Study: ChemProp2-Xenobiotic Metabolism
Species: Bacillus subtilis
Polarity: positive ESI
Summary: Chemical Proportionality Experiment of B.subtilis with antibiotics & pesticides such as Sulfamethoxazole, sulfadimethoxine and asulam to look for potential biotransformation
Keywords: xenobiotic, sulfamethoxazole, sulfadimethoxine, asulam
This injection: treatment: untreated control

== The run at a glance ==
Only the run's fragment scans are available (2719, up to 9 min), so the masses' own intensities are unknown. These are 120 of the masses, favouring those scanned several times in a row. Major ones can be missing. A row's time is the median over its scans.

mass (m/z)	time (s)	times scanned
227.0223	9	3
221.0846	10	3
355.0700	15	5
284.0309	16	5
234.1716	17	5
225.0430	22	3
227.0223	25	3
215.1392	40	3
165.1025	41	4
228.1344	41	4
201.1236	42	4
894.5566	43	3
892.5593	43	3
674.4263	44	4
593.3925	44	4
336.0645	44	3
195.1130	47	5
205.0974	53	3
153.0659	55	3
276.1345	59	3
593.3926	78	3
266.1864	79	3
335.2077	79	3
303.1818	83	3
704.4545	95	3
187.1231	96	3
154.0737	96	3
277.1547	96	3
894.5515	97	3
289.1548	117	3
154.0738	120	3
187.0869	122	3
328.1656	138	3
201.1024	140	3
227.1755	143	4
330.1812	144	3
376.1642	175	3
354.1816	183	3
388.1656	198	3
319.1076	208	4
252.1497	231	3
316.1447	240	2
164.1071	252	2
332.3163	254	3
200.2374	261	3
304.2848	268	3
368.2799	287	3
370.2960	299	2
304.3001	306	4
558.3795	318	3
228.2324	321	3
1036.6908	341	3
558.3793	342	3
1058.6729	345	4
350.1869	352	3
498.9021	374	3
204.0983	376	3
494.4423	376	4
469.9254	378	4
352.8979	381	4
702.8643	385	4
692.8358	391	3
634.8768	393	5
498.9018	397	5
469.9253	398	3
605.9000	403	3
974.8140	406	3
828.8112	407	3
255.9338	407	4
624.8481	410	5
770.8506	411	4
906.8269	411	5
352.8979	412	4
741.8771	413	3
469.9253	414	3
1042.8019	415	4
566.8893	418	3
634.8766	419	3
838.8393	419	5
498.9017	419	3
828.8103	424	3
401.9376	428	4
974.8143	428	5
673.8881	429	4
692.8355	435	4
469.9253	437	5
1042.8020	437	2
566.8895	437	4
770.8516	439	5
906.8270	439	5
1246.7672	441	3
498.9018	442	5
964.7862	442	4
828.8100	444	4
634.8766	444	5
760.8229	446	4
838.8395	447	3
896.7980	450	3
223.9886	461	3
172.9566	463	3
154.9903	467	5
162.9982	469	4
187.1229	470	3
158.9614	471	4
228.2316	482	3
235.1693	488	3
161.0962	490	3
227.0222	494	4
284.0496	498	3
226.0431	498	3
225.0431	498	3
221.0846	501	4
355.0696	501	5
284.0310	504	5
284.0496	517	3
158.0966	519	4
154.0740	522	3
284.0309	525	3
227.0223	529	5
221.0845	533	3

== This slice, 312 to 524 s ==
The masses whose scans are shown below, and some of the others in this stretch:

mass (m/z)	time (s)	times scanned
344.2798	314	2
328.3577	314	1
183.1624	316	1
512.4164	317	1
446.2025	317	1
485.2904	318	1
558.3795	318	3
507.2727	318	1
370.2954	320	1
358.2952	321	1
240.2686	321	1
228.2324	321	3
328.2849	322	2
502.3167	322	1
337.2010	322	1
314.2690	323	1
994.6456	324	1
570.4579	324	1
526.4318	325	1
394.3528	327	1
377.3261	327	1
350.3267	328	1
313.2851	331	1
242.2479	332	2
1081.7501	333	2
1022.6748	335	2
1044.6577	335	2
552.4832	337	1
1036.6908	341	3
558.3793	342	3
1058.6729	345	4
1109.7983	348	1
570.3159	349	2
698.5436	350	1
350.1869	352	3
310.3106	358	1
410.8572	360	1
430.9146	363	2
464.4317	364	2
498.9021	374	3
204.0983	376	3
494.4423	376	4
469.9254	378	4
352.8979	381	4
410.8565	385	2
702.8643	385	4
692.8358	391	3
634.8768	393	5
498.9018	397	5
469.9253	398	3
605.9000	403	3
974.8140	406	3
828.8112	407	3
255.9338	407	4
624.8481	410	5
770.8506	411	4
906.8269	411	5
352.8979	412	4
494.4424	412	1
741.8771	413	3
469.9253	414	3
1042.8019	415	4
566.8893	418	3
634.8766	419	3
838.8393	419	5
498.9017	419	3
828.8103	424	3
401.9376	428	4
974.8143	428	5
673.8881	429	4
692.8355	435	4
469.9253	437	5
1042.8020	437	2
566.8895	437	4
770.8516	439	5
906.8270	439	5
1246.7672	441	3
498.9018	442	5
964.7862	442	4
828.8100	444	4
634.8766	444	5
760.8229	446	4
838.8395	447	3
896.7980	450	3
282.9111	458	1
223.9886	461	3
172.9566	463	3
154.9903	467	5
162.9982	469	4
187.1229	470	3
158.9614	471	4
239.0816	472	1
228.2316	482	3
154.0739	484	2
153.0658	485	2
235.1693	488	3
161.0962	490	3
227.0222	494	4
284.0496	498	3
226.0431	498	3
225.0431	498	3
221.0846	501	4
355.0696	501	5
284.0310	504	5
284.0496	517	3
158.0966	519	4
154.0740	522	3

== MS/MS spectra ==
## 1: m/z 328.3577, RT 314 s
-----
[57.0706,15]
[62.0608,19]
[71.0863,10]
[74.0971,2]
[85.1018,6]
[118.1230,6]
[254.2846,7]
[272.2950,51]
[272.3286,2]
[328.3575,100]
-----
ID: C21H46NO+; most likely C21H45NO as [M+H]+. No structure assigned. Confidence 0.94. Likely class: Organonitrogen compounds.
Annotated peaks:
  57.0706 C4H9+
  62.0608 C2H8NO+
  71.0863 C5H11+
  74.0971 C4H12N+
  85.1018 C6H13+
  118.1230 C6H16NO+
  254.2846 C17H36N+
  272.2950 C17H38NO+
  328.3575 precursor

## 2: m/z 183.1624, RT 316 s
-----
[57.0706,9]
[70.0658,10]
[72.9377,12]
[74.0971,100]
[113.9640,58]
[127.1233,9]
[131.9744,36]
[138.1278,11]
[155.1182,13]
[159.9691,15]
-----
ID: Fragments with one fitting formula: 138.1278 C9H16N+, 127.1233 C7H15N2+, 74.0971 C4H12N+. Formula: undetermined. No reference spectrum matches.

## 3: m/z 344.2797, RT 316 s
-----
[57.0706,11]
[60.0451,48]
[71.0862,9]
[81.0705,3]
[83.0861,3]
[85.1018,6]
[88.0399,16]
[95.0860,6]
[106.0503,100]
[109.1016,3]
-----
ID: [M+H]+ of Ser-C16:0 (C19H37NO4); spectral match. CCCCCCCCCCCCCCCC(=O)NC(CO)C(=O)O The spectrum does not place double bonds or branches.
Annotated peaks:
  57.0706 C4H9+
  60.0451 C2H6NO+
  71.0862 C5H11+
  81.0705 C6H9+
  83.0861 C6H11+
  85.1018 C6H13+
  88.0399 C3H6NO2+
  95.0860 C7H11+
  106.0503 C3H8NO3+
  109.1016 C8H13+

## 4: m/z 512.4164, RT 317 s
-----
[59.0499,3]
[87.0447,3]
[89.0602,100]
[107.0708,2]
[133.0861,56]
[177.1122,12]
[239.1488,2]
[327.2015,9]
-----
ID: C26H58NO8+; most likely C26H54O8 as [M+NH4]+. No structure assigned. Confidence 0.96. Likely class: Organooxygen compounds.
Annotated peaks:
  89.0602 C4H9O2+
  133.0861 C6H13O3+
  177.1122 C8H17O4+
  327.2015 C14H31O8+

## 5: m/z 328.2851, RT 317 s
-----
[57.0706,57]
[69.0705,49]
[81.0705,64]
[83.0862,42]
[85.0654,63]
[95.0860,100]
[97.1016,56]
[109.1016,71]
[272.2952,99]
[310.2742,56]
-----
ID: C19H38NO3+; most likely C19H37NO3 as [M+H]+. No structure assigned. Confidence 0.72.
Annotated peaks:
  57.0706 C4H9+
  69.0705 C5H9+
  81.0705 C6H9+
  83.0862 C6H11+
  85.0654 C5H9O+
  95.0860 C7H11+
  97.1016 C7H13+
  109.1016 C8H13+
  272.2952 C17H38NO+
  310.2742 C19H36NO2+

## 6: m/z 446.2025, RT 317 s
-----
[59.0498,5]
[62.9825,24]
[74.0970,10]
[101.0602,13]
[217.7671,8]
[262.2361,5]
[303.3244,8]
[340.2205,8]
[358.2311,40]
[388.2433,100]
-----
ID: Fragments with one fitting formula: 101.0602 C5H9O2+, 74.0970 C4H12N+, 59.0498 C3H7O+. Formula: undetermined. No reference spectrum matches.

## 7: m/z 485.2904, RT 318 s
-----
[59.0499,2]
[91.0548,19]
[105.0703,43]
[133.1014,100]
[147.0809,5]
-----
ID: [M+H]+ of C29H40O6; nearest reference CCCc1ccc(C2OC(C(O)CO)C3OC(c4ccc(CCC)cc4)OC(CCC)C3O2)cc1, or a close isomer. Compound class: Benzenoids > Benzene and substituted derivatives.
Annotated peaks:
  91.0548 C7H7+
  105.0703 C8H9+
  133.1014 C10H13+
  147.0809 C10H11O+

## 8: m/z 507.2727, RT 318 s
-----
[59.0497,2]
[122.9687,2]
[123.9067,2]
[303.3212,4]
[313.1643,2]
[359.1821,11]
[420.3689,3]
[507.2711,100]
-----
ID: Comes out with scan 7, and together they fit one molecule, C29H40O6, as [M+H]+ there and [M+Na]+ here. That would make the ion C29H40NaO6+.

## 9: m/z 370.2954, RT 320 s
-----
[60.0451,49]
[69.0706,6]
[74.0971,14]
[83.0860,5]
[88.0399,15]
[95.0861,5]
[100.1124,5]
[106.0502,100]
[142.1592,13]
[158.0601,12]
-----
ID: The ion is C21H40NO4+. Confidence 1.00. Likely class: Carboxylic acids and derivatives.
Annotated peaks:
  60.0451 C2H6NO+
  69.0706 C5H9+
  74.0971 C4H12N+
  83.0860 C6H11+
  88.0399 C3H6NO2+
  95.0861 C7H11+
  100.1124 C6H14N+
  106.0502 C3H8NO3+
  142.1592 C9H20N+

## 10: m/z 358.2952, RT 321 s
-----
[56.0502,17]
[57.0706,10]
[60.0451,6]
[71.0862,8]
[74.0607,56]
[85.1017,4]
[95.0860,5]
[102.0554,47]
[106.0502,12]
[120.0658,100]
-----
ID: Neutral formula C20H39NO4 ([M+H]+); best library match Thr-C16:0, SMILES CCCCCCCCCCCCCCCC(=O)NC(C(=O)O)C(C)O. The spectrum does not separate it from CCCCCCCCCCCCCCCC(=O)NC(CCO)C(=O)O.
Annotated peaks:
  56.0502 C3H6N+
  57.0706 C4H9+
  71.0862 C5H11+
  74.0607 C3H8NO+
  85.1017 C6H13+
  95.0860 C7H11+
  102.0554 C4H8NO2+
  120.0658 C4H10NO3+

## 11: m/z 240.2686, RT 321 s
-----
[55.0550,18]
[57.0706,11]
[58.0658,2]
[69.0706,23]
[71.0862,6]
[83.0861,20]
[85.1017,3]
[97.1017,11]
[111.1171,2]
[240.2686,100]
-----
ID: The ion is C16H34N+. Confidence 1.00.
Annotated peaks:
  55.0550 C4H7+
  57.0706 C4H9+
  58.0658 C3H8N+
  69.0706 C5H9+
  71.0862 C5H11+
  83.0861 C6H11+
  85.1017 C6H13+
  97.1017 C7H13+
  111.1171 C8H15+
  240.2686 precursor

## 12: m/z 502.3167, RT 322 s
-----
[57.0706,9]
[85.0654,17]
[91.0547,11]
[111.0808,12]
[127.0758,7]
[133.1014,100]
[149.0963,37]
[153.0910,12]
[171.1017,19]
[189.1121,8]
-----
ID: Elutes with scan 7, and together they fit one molecule, C29H40O6, as [M+H]+ there and [M+NH4]+ here. The ion is then C29H44NO6+.
Annotated peaks:
  57.0706 C4H9+
  85.0654 C5H9O+
  91.0547 C7H7+
  111.0808 C7H11O+
  127.0758 C7H11O2+
  133.1014 C10H13+
  149.0963 C10H13O+
  153.0910 C9H13O2+
  171.1017 C9H15O3+
  189.1121 C9H17O4+

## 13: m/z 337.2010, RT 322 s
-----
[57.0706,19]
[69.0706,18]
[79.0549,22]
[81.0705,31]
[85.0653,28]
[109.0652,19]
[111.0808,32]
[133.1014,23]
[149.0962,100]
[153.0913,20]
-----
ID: C19H29O5+; most likely C19H28O5 as [M+H]+. No structure assigned. Confidence 0.93.
Annotated peaks:
  57.0706 C4H9+
  69.0706 C5H9+
  79.0549 C6H7+
  81.0705 C6H9+
  85.0653 C5H9O+
  109.0652 C7H9O+
  111.0808 C7H11O+
  133.1014 C10H13+
  149.0962 C10H13O+
  153.0913 C9H13O2+

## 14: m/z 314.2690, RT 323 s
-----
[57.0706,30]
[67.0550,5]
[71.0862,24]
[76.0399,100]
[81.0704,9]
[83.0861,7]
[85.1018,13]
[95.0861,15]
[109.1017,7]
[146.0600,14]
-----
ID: [M+H]+ of N-palmitoylglycine (C18H35NO3); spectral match. CCCCCCCCCCCCCCCC(=O)NCC(=O)O Chain, branch and double-bond positions are not determined. Compound class: Organic acids and derivatives > Carboxylic acids and derivatives.
Annotated peaks:
  57.0706 C4H9+
  67.0550 C5H7+
  71.0862 C5H11+
  76.0399 C2H6NO2+
  81.0704 C6H9+
  83.0861 C6H11+
  85.1018 C6H13+
  95.0861 C7H11+
  109.1017 C8H13+

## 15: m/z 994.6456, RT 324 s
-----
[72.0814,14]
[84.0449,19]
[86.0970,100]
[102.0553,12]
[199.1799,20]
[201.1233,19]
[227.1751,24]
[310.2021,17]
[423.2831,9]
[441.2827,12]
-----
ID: C50H88N7O13+; most likely C50H87N7O13 as [M+H]+. No structure assigned. Confidence 0.96. Likely class: Peptidomimetics.
Possible structures for C50H87N7O13 [M+H]+ (probability):
  0.23 CCCCCCCCCC1CC(=O)NC(CCC(=O)O)C(=O)NC(CC(C)C)C(=O)NC(CC(C)C)C(=O)NC(C(C)C)C(=O)NC(CC(=O)O)C(=O)NC(CC(C)C)C(=O)NC(CC(C)C)C(=O)O1
  0.20 Lipopeptide NO, CC(C)CCCCCCC1CC(=O)NC(CCC(=O)O)C(=O)NC(CC(C)C)C(=O)NC(CC(C)C)C(=O)NC(C(C)C)C(=O)NC(CC(=O)O)C(=O)NC(CC(C)C)C(=O)NC(CC(C)C)C(=O)O1
  0.57 not listed
Annotated peaks:
  72.0814 C4H10N+
  84.0449 C4H6NO+
  86.0970 C5H12N+
  102.0553 C4H8NO2+
  201.1233 C9H17N2O3+
  227.1751 C12H23N2O2+
  310.2021 C17H28NO4+
  423.2831 C18H39N4O7+

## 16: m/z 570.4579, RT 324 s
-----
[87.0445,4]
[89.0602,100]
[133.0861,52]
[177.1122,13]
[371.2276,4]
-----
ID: C29H64NO9+; most likely C29H60O9 as [M+NH4]+. No structure assigned. Confidence 0.96. Likely class: Organooxygen compounds.
Possible structures for C29H60O9 [M+NH4]+ (probability):
  0.26 CCCCCCCCCCCC(C)OCCOCCOCCOCCOCCOCCOCCOCCO
  0.14 CCCCCCCCCCCCCOCCOCCOCCOCCOCCOCCOCCOCCO
  0.04 CCCCCCCCCCC(CC)OCCOCCOCCOCCOCCOCCOCCOCCO (in silico)
  0.03 CCCCCCC(CCCCCC)OCCOCCOCCOCCOCCOCCOCCOCCO (in silico)
  0.53 not listed
Annotated peaks:
  87.0445 C4H7O2+
  89.0602 C4H9O2+
  133.0861 C6H13O3+
  177.1122 C8H17O4+
  371.2276 C16H35O9+

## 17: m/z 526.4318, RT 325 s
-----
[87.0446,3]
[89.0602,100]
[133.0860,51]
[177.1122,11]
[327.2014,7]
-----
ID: C27H60NO8+; most likely C27H56O8 as [M+NH4]+. No structure assigned. Confidence 0.99. Likely class: Organooxygen compounds.
Possible structures for C27H56O8 [M+NH4]+ (probability):
  0.19 CCCCCCCCCCCCCOCCOCCOCCOCCOCCOCCOCCO
  0.10 CCCCCCCCCCCC(C)OCCOCCOCCOCCOCCOCCOCCO (in silico)
  0.71 not listed
Annotated peaks:
  327.2014 C14H31O8+

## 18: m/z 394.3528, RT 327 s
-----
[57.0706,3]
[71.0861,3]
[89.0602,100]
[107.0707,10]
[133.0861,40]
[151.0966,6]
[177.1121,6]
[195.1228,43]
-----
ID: C21H48NO5+; most likely C21H44O5 as [M+NH4]+. No structure assigned. Confidence 0.98. Likely class: Organooxygen compounds.
Possible structures for C21H44O5 [M+NH4]+ (probability):
  0.13 2-[2-[2-(2-tridecoxyethoxy)ethoxy]ethoxy]ethanol, CCCCCCCCCCCCCOCCOCCOCCOCCO
  0.06 2-[2-[2-(2-tridecan-7-yloxyethoxy)ethoxy]ethoxy]ethanol, CCCCCCC(CCCCCC)OCCOCCOCCOCCO
  0.04 CCCCCCCCCCCC(C)OCCOCCOCCOCCO (in silico)
  0.77 not listed
Annotated peaks:
  107.0707 C4H11O3+
  151.0966 C6H15O4+
  195.1228 C8H19O5+

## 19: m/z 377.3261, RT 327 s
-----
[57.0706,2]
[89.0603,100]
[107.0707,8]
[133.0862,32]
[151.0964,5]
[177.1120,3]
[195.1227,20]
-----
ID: Appears at about the same time as scan 18, and together they fit one molecule, C21H44O5, as [M+NH4]+ there and [M+H]+ here. Tentatively 2-[2-[2-(2-tridecoxyethoxy)ethoxy]ethoxy]ethanol, CCCCCCCCCCCCCOCCOCCOCCOCCO or a related isomer (C21H44O5, [M+H]+). Confidence 0.57. Likely class: Organooxygen compounds.
Annotated peaks:
  107.0707 C4H11O3+
  151.0964 C6H15O4+
  195.1227 C8H19O5+

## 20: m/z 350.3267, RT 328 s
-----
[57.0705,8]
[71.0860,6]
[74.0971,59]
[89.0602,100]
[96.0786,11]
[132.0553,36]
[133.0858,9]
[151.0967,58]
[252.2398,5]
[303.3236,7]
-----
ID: The ion is C19H44NO4+. Confidence 0.93. Likely class: Organooxygen compounds.
Annotated peaks:
  57.0705 C4H9+
  71.0860 C5H11+
  151.0967 C6H15O4+

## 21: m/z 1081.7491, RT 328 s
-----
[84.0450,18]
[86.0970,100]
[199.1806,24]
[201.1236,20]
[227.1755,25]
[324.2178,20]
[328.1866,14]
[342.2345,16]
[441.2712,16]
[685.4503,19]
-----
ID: C55H101N8O13+; most likely C55H97N7O13 as [M+NH4]+. No structure assigned. Confidence 0.94. Likely class: Peptidomimetics.
Annotated peaks:
  84.0450 C4H6NO+
  86.0970 C5H12N+
  199.1806 C11H23N2O+
  201.1236 C9H17N2O3+
  227.1755 C12H23N2O2+
  324.2178 C18H30NO4+
  328.1866 C15H26N3O5+

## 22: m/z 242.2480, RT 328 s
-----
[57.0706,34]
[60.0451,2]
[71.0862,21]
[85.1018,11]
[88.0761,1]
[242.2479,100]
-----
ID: The ion is C15H32NO+. Confidence 1.00.
Annotated peaks:
  57.0706 C4H9+
  60.0451 C2H6NO+
  71.0862 C5H11+
  85.1018 C6H13+
  242.2479 precursor

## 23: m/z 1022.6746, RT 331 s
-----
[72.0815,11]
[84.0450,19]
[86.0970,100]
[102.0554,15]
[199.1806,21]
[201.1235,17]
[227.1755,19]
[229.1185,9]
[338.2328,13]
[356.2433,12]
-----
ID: C52H92N7O13+; most likely C52H91N7O13 as [M+H]+. No structure assigned. Confidence 0.95. Likely class: Peptidomimetics.
Possible structures for C52H91N7O13 [M+H]+ (probability):
  0.44 CC(C)CCCCCCCCCC1CC(=O)NC(CCC(=O)O)C(=O)NC(CC(C)C)C(=O)NC(CC(C)C)C(=O)NC(C(C)C)C(=O)NC(CC(=O)O)C(=O)NC(CC(C)C)C(=O)NC(C(C)C)C(=O)O1
  0.12 CCC(C)CCCCCCCCC1CC(=O)NC(CCC(=O)O)C(=O)NC(CC(C)C)C(=O)NC(CC(C)C)C(=O)NC(C(C)C)C(=O)NC(CC(=O)O)C(=O)NC(CC(C)C)C(=O)NC(C(C)C)C(=O)O1
  0.04 CCCCCCCCCCCCCC1OC(=O)C(CC(C)C)NC(=O)C(CC(C)C)NC(=O)C(CC(=O)O)NC(=O)C(C(C)C)NC(=O)C(CC(C)C)NC(=O)C(C(C)C)NC(=O)C(CCC(=O)O)NC1=O
  0.40 not listed
Annotated peaks:
  72.0815 C4H10N+
  84.0450 C4H6NO+
  86.0970 C5H12N+
  102.0554 C4H8NO2+
  199.1806 C11H23N2O+
  201.1235 C9H17N2O3+
  227.1755 C12H23N2O2+
  229.1185 C10H17N2O4+
  338.2328 C19H32NO4+
  356.2433 C19H34NO5+

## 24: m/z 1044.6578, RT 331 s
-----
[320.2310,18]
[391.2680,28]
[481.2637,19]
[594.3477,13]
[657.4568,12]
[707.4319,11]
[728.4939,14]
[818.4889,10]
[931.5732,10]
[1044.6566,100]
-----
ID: Appears at about the same time as scan 23, and together they fit one molecule, C52H91N7O13, as [M+H]+ there and [M+Na]+ here. Level 2: Surfactin B | C52H91N7O13 | [M+Na]+ | CC(C)CCCCCCCCC1CC(=O)NC(CCC(=O)O)C(=O)NC(CC(C)C)C(=O)NC(CC(C)C)C(=O)NC(C(C)C)C(=O)NC(CC(=O)O)C(=O)NC(CC(C)C)C(=O)NC(CC(C)C)C(=O)O1 Branching and double-bond position are not determined by this spectrum. Class: Organic acids and derivatives > Peptidomimetics.
Annotated peaks:
  320.2310 C16H31N3NaO2+
  931.5732 C46H80N6NaO12+
  1044.6566 precursor

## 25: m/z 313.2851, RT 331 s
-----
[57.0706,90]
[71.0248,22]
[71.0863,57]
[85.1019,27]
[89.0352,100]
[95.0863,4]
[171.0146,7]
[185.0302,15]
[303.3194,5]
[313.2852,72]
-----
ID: C18H37N2O2+; most likely C18H36N2O2 as [M+H]+. No structure assigned. Confidence 0.97.
Annotated peaks:
  57.0706 C4H9+
  71.0248 C2H3N2O+
  71.0863 C5H11+
  85.1019 C6H13+
  89.0352 C2H5N2O2+
  313.2852 precursor

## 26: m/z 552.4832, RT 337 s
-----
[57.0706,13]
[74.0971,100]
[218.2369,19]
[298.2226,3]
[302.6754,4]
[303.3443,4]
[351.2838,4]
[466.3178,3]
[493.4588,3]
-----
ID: Ion formula probably C30H66NO7+. This spectrum alone may not be enough to confirm it. Confidence 0.68.
Annotated peaks:
  57.0706 C4H9+

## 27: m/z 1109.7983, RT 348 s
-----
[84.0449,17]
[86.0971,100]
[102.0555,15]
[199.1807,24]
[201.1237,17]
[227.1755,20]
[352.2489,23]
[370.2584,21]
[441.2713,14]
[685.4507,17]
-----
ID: Fragments with one fitting formula: 102.0555 C4H8NO2+, 86.0971 C5H12N+, 84.0449 C4H6NO+. Possible markers: 86.0971 (leucine or isoleucine immonium), 84.0449 (glutamate or glutamine fragment). Formula: undetermined. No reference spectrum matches.

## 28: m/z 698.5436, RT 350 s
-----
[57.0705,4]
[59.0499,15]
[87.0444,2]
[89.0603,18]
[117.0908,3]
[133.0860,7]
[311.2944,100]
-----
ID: [M+NH4]+ of C36H72O11; probably CCCCCCCCCCCCCCCCCC(=O)OCCOCCOCCOCCOCCOCCOCCOCCOCCO or a near isomer. Confidence 0.72. Likely class: Fatty Acyls.
Annotated peaks:
  59.0499 C3H7O+
  89.0603 C4H9O2+
  133.0860 C6H13O3+
  311.2944 C20H39O2+

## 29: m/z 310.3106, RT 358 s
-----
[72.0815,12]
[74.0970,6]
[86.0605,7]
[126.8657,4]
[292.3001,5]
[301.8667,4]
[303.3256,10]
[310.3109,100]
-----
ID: C20H40NO+; most likely C20H39NO as [M+H]+. No structure assigned. Confidence 0.78.
Possible structures for C20H39NO [M+H]+ (probability):
  0.22 1-Hexadecanoylpyrrolidine, CCCCCCCCCCCCCCCC(=O)N1CCCC1
  0.78 not listed
Annotated peaks:
  72.0815 C4H10N+
  74.0970 C4H12N+
  86.0605 C4H8NO+
  292.3001 C20H38N+
  310.3109 precursor

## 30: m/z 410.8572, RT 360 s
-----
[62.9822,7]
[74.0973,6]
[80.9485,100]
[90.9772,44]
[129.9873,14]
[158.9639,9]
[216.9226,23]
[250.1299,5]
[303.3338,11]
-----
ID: Reads as inorganic or metal-containing ion. Confidence 0.80.

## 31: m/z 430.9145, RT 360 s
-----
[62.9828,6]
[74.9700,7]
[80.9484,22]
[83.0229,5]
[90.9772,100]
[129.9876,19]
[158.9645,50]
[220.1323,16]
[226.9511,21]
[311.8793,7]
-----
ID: Reads as salt cluster ion. Confidence 0.84.

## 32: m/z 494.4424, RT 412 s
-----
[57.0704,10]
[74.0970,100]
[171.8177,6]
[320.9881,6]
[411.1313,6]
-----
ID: Fragments with one fitting formula: 74.0970 C4H12N+, 57.0704 C4H9+. Formula: undetermined. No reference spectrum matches.

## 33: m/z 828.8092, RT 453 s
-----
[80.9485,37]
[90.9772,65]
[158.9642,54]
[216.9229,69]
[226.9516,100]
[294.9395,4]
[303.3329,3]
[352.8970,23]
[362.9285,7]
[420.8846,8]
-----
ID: Probably not a sample metabolite as such: salt cluster ion, C11H11O22ClNa13+. Confidence 0.81.

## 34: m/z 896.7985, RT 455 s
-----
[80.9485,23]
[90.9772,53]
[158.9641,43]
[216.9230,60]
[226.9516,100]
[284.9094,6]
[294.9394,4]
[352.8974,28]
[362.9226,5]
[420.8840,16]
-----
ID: Probably not a sample metabolite as such: salt cluster ion, C12H12O24ClNa14+. Confidence 0.86.

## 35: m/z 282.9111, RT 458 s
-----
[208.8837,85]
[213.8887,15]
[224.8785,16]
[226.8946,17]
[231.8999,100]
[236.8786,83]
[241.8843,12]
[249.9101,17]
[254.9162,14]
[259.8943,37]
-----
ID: Reads as inorganic or metal-containing ion. Confidence 0.80.

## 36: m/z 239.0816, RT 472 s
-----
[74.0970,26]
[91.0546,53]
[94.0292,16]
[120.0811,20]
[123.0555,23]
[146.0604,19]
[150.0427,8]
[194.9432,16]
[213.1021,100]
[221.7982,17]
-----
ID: The ion is C14H11N2O2+. A better scan would help confirm this. Some main peaks are unassigned, so the spectrum may be mixed.

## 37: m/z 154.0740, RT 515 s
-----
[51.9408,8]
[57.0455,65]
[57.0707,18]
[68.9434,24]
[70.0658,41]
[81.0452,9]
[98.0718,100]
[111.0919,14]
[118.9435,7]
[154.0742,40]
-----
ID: Fragments with one fitting formula: 98.0718 C4H8N3+, 81.0452 C4H5N2+. Formula: undetermined. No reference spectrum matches.

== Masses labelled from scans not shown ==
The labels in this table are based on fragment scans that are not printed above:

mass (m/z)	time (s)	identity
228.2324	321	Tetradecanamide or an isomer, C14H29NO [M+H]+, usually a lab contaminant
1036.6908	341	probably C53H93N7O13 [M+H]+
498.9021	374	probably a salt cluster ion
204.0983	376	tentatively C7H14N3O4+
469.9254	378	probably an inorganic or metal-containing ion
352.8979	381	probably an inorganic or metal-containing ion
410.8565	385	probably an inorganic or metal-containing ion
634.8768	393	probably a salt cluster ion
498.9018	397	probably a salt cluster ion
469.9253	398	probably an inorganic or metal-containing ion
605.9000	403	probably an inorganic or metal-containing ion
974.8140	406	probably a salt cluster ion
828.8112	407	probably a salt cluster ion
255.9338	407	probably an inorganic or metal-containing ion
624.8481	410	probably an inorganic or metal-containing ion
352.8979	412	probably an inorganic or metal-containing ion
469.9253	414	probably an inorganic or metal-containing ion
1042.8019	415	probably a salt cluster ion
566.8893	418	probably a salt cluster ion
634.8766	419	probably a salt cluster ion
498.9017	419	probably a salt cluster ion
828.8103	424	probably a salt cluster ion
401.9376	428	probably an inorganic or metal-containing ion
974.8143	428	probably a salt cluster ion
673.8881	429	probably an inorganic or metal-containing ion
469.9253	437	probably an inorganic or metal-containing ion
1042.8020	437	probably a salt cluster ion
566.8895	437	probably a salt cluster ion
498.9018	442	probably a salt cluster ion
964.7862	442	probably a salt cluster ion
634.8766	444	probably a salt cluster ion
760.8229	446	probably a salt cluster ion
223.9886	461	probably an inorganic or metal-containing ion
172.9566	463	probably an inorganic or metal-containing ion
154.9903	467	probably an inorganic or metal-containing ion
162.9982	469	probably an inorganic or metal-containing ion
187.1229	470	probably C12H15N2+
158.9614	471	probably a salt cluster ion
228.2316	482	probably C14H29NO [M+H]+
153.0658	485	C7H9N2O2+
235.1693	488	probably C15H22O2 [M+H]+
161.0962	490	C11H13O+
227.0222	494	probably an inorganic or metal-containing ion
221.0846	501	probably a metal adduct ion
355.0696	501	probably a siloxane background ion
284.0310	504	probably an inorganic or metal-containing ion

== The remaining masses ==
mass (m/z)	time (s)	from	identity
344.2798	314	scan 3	putatively Ser-C16:0 or an isomer, C19H37NO4 [M+H]+
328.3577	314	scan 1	probably C21H45NO [M+H]+
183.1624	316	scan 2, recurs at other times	no label (perhaps background, or a peak's tail)
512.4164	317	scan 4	probably C26H54O8 [M+NH4]+, in a PEG-type series, so probably a contaminant
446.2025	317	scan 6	no label
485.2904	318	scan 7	tentatively CCCc1ccc(C2OC(C(O)CO)C3OC(c4ccc(CCC)cc4)OC(CCC)C3O2)cc1 or an isomer, C29H40O6 [M+H]+
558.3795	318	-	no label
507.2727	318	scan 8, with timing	probably [M+Na]+ of the molecule that gives 485.2904 (C29H40O6)
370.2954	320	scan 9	C21H40NO4+
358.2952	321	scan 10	putatively Thr-C16:0 or an isomer, C20H39NO4 [M+H]+
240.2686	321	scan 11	C16H34N+
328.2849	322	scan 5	probably C19H37NO3 [M+H]+
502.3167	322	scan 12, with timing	probably [M+NH4]+ of the molecule that gives 485.2904 (C29H40O6)
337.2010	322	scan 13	probably C19H28O5 [M+H]+
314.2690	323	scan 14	putatively N-palmitoylglycine or an isomer, C18H35NO3 [M+H]+
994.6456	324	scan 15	probably C50H87N7O13 [M+H]+
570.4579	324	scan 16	probably C29H60O9 [M+NH4]+, in a PEG-type series, so probably a contaminant
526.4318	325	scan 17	probably C27H56O8 [M+NH4]+, in a PEG-type series, so probably a contaminant
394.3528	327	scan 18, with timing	probably [M+NH4]+ of the molecule that gives 377.3261 (C21H44O5), usually a lab contaminant
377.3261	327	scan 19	tentatively 2-[2-[2-(2-tridecoxyethoxy)ethoxy]ethoxy]ethanol or an isomer, C21H44O5 [M+H]+, usually a lab contaminant
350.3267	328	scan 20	C19H44NO4+, in a PEG-type series, so probably a contaminant
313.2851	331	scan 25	probably C18H36N2O2 [M+H]+
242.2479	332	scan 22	C15H32NO+
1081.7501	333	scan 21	probably C55H97N7O13 [M+NH4]+
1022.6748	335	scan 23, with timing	probably [M+H]+ of the molecule that gives 1044.6577 (putatively Surfactin B or an isomer)
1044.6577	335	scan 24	putatively Surfactin B or an isomer, C52H91N7O13 [M+Na]+
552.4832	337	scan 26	tentatively C30H66NO7+
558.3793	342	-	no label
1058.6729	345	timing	probably [M+Na]+ of the molecule that gives 1036.6908 (C53H93N7O13)
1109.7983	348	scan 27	no label
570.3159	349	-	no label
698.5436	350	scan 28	likely CCCCCCCCCCCCCCCCCC(=O)OCCOCCOCCOCCOCCOCCOCCOCCOCCO or an isomer, C36H72O11 [M+NH4]+, usually a lab contaminant
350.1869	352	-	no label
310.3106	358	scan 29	probably C20H39NO [M+H]+
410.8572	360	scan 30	probably an inorganic or metal-containing ion
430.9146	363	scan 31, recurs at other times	probably a salt cluster ion (perhaps background, or a peak's tail)
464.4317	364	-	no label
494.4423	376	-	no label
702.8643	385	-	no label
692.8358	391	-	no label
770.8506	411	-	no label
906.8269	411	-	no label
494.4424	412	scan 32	no label
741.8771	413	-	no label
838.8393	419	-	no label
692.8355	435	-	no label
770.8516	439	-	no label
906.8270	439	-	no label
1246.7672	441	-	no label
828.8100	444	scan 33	probably a salt cluster ion
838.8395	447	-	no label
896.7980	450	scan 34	probably a salt cluster ion
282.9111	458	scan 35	probably an inorganic or metal-containing ion
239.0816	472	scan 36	probably C14H11N2O2+ (the spectrum may be mixed)
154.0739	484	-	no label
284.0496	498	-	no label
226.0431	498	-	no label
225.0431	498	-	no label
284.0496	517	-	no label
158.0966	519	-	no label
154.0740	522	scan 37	no label

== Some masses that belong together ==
- At 318 s, 3 masses probably come from one molecule, tentatively CCCc1ccc(C2OC(C(O)CO)C3OC(c4ccc(CCC)cc4)OC(CCC)C3O2)cc1 or an isomer (C29H40O6): 485.2904 [M+H]+, 507.2727 [M+Na]+ and 502.3167 [M+NH4]+.
- At 327 s, 2 masses probably come from one molecule, tentatively 2-[2-[2-(2-tridecoxyethoxy)ethoxy]ethoxy]ethanol or an isomer (C21H44O5), usually a lab contaminant: 377.3261 [M+H]+ and 394.3528 [M+NH4]+.
- At 335 s, 2 masses probably come from one molecule, putatively Surfactin B or an isomer (C52H91N7O13): 1044.6577 [M+Na]+ and 1022.6748 [M+H]+.
- At 341 s, 2 masses probably come from one molecule, C53H93N7O13: 1036.6908 [M+H]+ and 1058.6729 [M+Na]+.